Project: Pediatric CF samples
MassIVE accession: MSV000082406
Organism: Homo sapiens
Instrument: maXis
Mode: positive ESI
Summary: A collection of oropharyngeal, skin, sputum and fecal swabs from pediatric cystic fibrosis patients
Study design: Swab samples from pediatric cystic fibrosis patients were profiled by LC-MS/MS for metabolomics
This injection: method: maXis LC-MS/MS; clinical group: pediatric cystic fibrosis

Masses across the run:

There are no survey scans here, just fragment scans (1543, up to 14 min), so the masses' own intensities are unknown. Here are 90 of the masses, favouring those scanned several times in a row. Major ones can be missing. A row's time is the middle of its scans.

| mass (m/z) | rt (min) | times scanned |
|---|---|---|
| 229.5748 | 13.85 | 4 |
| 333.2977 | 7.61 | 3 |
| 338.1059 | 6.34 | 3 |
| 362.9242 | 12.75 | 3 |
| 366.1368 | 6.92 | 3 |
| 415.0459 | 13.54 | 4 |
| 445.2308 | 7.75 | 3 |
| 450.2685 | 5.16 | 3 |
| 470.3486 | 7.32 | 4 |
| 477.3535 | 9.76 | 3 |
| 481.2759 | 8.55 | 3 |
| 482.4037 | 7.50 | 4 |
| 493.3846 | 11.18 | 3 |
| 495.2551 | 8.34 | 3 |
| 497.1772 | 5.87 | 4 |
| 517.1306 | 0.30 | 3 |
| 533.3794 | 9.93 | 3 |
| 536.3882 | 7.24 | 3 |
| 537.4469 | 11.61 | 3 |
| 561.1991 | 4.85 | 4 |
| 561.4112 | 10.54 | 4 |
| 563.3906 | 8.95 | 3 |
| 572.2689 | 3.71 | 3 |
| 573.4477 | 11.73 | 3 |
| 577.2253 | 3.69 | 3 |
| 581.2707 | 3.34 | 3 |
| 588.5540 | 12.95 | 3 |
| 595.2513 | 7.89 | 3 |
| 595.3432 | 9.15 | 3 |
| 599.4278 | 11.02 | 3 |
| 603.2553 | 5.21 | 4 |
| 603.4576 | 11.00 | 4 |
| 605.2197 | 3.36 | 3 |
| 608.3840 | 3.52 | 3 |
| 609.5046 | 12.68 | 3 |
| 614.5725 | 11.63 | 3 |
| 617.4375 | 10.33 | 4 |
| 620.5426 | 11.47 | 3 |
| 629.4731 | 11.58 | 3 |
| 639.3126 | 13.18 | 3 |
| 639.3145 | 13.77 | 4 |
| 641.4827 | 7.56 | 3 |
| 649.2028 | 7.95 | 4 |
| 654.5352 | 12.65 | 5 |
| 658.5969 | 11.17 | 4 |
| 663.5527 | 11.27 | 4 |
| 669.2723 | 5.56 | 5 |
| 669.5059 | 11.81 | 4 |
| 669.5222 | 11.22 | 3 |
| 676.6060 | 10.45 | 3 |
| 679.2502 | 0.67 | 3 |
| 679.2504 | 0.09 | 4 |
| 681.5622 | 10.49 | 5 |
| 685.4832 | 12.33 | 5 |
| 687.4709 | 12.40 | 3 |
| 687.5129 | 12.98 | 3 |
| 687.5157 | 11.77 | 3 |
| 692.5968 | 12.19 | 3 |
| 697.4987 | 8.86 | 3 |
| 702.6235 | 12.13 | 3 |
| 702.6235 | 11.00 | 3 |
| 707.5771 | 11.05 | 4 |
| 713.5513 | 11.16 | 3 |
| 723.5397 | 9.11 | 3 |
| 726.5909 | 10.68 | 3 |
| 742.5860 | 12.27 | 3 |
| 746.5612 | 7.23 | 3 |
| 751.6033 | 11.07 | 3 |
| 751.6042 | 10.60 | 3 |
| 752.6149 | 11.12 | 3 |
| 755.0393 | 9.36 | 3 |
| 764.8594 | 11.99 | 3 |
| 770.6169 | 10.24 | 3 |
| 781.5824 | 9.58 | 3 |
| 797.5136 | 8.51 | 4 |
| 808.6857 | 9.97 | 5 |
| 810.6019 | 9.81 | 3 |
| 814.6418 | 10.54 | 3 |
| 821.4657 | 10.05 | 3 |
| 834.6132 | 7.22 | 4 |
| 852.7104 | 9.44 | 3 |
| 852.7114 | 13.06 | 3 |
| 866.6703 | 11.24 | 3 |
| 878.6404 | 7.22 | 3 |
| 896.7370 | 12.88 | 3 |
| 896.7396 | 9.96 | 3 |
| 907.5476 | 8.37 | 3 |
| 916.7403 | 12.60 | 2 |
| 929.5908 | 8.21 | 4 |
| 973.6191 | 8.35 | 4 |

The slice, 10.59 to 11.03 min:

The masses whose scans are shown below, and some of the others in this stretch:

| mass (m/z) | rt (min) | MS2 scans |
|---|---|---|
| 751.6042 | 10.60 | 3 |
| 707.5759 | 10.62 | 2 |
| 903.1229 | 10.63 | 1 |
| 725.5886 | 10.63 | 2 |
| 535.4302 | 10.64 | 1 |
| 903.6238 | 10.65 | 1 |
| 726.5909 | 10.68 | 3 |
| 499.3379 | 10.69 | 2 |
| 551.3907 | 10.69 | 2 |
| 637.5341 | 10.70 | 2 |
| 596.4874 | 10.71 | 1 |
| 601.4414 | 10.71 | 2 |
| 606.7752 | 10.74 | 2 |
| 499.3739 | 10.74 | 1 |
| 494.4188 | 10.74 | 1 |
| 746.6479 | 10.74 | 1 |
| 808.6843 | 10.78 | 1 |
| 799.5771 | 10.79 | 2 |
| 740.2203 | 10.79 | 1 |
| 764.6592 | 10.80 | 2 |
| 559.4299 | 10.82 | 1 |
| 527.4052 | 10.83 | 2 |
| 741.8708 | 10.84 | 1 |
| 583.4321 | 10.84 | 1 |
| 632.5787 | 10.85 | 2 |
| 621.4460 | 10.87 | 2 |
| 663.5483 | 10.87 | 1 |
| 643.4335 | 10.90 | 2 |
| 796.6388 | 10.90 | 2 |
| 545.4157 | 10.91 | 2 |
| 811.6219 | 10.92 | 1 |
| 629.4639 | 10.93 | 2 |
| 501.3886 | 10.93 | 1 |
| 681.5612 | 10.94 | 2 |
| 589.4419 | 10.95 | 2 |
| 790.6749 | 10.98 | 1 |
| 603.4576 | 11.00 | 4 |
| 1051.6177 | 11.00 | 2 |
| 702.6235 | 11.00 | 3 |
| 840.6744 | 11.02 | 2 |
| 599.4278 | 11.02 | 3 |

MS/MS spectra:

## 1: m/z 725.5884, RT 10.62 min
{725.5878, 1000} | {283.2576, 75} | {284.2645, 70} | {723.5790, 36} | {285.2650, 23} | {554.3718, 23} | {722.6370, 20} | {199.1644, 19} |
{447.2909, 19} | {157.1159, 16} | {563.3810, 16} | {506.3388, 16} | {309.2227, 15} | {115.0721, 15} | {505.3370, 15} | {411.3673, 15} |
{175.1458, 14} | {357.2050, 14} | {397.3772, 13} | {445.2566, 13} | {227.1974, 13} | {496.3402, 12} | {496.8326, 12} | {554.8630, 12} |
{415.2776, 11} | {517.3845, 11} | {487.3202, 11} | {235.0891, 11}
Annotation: No confident formula. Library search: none.

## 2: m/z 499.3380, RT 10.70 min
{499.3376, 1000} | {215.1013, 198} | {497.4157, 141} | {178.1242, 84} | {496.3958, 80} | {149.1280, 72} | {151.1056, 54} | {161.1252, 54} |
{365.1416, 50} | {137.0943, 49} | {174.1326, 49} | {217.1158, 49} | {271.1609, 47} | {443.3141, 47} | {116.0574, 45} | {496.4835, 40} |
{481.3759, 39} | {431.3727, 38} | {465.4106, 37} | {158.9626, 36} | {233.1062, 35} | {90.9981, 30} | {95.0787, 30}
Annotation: Ion formula probably C29H48NaO5+. Another ion of the same compound would help confirm this.

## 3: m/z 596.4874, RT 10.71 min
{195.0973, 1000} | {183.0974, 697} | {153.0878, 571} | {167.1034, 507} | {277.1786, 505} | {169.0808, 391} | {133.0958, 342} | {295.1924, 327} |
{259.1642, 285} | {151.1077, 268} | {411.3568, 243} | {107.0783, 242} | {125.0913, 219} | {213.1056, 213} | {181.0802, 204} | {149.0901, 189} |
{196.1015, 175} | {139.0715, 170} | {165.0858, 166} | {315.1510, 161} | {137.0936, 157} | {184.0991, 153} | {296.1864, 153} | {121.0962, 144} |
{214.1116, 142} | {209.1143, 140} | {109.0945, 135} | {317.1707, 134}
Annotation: Composition C35H66NO6+; not identified further. This scan alone may not settle the call. Much of the strong signal is not assigned to this ion.

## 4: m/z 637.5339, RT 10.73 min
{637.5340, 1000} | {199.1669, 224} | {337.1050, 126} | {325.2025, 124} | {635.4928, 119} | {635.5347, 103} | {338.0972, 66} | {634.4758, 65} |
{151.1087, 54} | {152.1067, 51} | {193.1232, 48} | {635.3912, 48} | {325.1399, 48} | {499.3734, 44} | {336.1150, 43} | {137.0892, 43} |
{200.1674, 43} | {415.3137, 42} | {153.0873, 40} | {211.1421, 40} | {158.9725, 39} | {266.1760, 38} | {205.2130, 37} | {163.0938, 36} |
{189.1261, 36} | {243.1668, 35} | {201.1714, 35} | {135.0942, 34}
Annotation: Ion formula probably C34H73N2O8+. Another ion of the same compound would help confirm this.

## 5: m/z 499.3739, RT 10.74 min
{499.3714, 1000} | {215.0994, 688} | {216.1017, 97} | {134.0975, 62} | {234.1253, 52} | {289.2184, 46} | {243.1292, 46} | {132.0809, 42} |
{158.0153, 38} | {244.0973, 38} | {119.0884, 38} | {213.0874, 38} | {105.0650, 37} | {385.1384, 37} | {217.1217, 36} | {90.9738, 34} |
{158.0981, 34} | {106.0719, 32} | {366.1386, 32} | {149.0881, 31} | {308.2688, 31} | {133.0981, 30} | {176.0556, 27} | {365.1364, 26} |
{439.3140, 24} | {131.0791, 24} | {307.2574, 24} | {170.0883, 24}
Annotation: Ion formula probably C30H52NaO4+. This scan alone may not settle the call.

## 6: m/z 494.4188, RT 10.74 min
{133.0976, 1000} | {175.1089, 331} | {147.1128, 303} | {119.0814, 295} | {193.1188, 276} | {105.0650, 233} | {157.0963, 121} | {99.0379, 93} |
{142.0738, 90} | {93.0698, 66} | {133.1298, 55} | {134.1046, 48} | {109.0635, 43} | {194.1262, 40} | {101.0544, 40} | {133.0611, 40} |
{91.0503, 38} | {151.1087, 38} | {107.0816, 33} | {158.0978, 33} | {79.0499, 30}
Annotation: Ion formula probably C30H56NO4+. This scan alone may not settle the call. Much of the strong signal is not assigned to this ion.

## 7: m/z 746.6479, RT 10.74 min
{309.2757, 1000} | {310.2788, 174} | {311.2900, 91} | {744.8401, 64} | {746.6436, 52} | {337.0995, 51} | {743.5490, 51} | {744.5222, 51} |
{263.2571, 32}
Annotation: Ion formula probably C43H88NO8+. Another ion of the same compound would help confirm this. Much of the strong signal is not assigned to this ion.

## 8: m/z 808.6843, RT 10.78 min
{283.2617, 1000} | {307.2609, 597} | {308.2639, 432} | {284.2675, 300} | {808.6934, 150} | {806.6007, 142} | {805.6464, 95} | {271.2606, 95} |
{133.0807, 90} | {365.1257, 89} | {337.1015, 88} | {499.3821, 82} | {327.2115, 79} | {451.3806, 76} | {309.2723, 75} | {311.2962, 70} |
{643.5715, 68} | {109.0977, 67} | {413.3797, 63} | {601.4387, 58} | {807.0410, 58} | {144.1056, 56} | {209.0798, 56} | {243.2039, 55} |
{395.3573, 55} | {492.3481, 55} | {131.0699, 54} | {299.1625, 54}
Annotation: [M+NH4]+ of C45H90O10; a weak lead is CCCCCCCCCCCCCCCC(=O)OCCOCCOCCOCCOCCOCCOCCOCCOCCCCCCCCCCCCC or something close to it. This scan alone may not settle the call.

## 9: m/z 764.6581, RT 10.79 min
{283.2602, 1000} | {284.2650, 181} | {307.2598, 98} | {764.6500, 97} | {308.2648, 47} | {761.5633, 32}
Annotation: Ion formula probably C43H90NO9+. This scan alone may not settle the call. Much of the strong signal is not assigned to this ion.

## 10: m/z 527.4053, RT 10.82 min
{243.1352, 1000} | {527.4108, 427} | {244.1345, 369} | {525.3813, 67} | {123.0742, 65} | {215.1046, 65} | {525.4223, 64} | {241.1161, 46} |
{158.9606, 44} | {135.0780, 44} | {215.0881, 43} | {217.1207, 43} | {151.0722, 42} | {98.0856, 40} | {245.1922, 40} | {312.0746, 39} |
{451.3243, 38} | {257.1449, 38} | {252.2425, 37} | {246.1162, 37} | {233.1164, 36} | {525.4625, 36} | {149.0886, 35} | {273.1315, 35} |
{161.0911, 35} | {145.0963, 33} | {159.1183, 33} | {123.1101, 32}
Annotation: Peaks explained: 243.1352 C14H20NaO2+, 215.1046 C12H16NaO2+, 135.0780 C7H12NaO+. Ion formula probably C32H56NaO4+.

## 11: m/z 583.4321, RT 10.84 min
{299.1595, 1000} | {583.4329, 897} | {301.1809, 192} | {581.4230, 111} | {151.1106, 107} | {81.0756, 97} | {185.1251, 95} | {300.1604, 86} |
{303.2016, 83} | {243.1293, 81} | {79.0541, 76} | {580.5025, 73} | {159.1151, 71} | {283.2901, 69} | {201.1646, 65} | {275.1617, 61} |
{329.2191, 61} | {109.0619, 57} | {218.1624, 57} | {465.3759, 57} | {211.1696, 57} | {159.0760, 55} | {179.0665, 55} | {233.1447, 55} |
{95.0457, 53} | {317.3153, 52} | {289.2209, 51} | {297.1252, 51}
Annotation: Ion formula probably C37H59O5+. This scan alone may not settle the call.

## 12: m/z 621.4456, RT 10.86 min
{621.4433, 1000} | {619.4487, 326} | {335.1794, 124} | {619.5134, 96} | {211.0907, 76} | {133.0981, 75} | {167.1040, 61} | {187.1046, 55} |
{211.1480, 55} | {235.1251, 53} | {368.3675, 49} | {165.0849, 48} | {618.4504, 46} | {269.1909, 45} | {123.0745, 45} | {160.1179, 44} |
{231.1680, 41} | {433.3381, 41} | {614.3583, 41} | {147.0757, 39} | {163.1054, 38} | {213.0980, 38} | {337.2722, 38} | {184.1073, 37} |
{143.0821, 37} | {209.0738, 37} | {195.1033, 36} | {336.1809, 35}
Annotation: Ion formula probably C38H62NaO5+. Another ion of the same compound would help confirm this.

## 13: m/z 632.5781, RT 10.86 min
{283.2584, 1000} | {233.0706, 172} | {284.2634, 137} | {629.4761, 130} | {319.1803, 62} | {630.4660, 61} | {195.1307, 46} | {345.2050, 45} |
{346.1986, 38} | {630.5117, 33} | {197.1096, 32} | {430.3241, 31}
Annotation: Composition C37H78NO6+; not identified further. This scan alone may not settle the call. Much of the strong signal is not assigned to this ion.

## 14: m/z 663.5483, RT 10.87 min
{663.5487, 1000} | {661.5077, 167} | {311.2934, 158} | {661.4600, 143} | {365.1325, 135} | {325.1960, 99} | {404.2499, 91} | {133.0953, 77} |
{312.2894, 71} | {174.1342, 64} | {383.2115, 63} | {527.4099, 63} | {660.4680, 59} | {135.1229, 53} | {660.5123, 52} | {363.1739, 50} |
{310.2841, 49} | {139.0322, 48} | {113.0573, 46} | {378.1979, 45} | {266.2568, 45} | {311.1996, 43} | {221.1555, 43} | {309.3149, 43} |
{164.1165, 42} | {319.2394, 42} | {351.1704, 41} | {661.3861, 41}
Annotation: By mass alone: 174.1342 C6H16N5O+. No confident formula. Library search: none.

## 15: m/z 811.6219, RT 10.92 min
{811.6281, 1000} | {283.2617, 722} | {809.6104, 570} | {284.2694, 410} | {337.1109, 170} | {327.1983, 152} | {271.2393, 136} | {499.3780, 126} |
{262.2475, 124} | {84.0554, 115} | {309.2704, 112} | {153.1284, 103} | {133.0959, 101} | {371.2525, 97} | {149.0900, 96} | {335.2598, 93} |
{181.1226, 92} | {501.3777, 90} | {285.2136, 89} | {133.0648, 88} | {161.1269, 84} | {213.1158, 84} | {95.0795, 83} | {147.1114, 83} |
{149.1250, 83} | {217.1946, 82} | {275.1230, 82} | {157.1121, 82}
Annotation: By mass alone: 133.0959 C5H13N2O2+, 84.0554 C3H6N3+. No confident formula. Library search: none.

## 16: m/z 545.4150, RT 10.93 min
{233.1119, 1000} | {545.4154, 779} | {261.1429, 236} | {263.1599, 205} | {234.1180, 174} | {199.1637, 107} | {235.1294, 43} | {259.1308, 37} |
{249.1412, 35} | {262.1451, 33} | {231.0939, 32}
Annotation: Ion formula probably C32H58NaO5+. This scan alone may not settle the call. Much of the strong signal is not assigned to this ion.

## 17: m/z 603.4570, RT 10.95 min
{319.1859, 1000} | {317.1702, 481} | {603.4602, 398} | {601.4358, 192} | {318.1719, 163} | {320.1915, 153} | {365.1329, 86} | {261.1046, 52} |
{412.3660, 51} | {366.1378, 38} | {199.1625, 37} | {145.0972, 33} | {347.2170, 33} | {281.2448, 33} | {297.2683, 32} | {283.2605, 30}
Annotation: Fragments: 319.1859 C17H28NaO4+, 317.1702 C17H26NaO4+. Ion formula probably C35H64NaO6+.
Ranked candidates for C35H64O6 [M+Na]+:
0.10 Giganin, CCCCCCCCCCCCCCC(O)C(O)CCC=CCCC(O)CCCCCC(O)CC1=CC(C)OC1=O
0.05 Murisolin, CCCCCCCCCCCCC(O)C1CCC(C(O)CCCCCCCCCCC(O)CC2=CC(C)OC2=O)O1
0.04 CCCCCCCCCCCCCCC(O)C1CC(O)C(CCCCCCCCCC(O)CC2=CC(C)OC2=O)O1
0.04 Corossoline, CCCCCCCCCCCCC(O)C1CCC(C(O)CCCCC(O)CCCCCCCC2=CC(C)OC2=O)O1
0.03 Longifolicin, CCCCCCCCCCCCCCC(O)C1CCC(C(O)CCC(O)CCCCCCCC2=CC(C)OC2=O)O1
0.74 not listed

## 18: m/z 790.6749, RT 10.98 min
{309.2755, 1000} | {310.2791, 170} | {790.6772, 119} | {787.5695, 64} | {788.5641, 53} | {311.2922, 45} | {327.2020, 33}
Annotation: Ion formula probably C45H92NO9+. This scan alone may not settle the call. Much of the strong signal is not assigned to this ion.

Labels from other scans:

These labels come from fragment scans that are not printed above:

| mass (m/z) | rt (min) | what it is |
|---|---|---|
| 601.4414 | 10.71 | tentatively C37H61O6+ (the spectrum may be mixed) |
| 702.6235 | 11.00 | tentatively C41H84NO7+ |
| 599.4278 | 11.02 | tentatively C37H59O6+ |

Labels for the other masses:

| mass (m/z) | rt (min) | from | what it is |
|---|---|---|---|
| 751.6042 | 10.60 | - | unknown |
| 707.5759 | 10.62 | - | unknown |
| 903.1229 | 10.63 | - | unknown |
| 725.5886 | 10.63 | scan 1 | unknown |
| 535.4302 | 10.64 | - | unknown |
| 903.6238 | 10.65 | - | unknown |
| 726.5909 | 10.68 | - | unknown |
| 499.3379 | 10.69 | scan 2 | tentatively C29H48NaO5+ |
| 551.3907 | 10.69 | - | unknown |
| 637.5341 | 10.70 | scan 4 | tentatively C34H73N2O8+ |
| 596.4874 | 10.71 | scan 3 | probably C35H66NO6+ (the spectrum may be mixed) |
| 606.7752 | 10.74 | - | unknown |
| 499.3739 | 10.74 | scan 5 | tentatively C30H52NaO4+ |
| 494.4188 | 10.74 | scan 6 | tentatively C30H56NO4+ (the spectrum may be mixed) |
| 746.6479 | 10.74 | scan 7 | tentatively C43H88NO8+ (the spectrum may be mixed) |
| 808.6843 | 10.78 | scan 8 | tentatively CCCCCCCCCCCCCCCC(=O)OCCOCCOCCOCCOCCOCCOCCOCCOCCCCCCCCCCCCC or an isomer, C45H90O10 [M+NH4]+, usually a lab contaminant |
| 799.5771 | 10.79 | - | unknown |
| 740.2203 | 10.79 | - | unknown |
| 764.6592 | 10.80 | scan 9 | tentatively C43H90NO9+ (the spectrum may be mixed) |
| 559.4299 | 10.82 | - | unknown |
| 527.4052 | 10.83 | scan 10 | tentatively C32H56NaO4+ |
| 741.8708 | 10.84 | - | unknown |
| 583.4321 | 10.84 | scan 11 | tentatively C37H59O5+ |
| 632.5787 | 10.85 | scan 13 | probably C37H78NO6+ (the spectrum may be mixed) |
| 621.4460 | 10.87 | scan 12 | tentatively C38H62NaO5+ |
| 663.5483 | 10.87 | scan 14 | unknown |
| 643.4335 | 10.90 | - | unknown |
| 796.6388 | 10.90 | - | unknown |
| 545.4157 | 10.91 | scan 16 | tentatively C32H58NaO5+ (the spectrum may be mixed) |
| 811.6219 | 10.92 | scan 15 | unknown |
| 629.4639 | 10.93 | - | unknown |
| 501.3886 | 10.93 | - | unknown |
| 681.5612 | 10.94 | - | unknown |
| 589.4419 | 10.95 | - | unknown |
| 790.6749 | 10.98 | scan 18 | tentatively C45H92NO9+ (the spectrum may be mixed) |
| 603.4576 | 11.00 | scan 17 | tentatively C35H64NaO6+ |
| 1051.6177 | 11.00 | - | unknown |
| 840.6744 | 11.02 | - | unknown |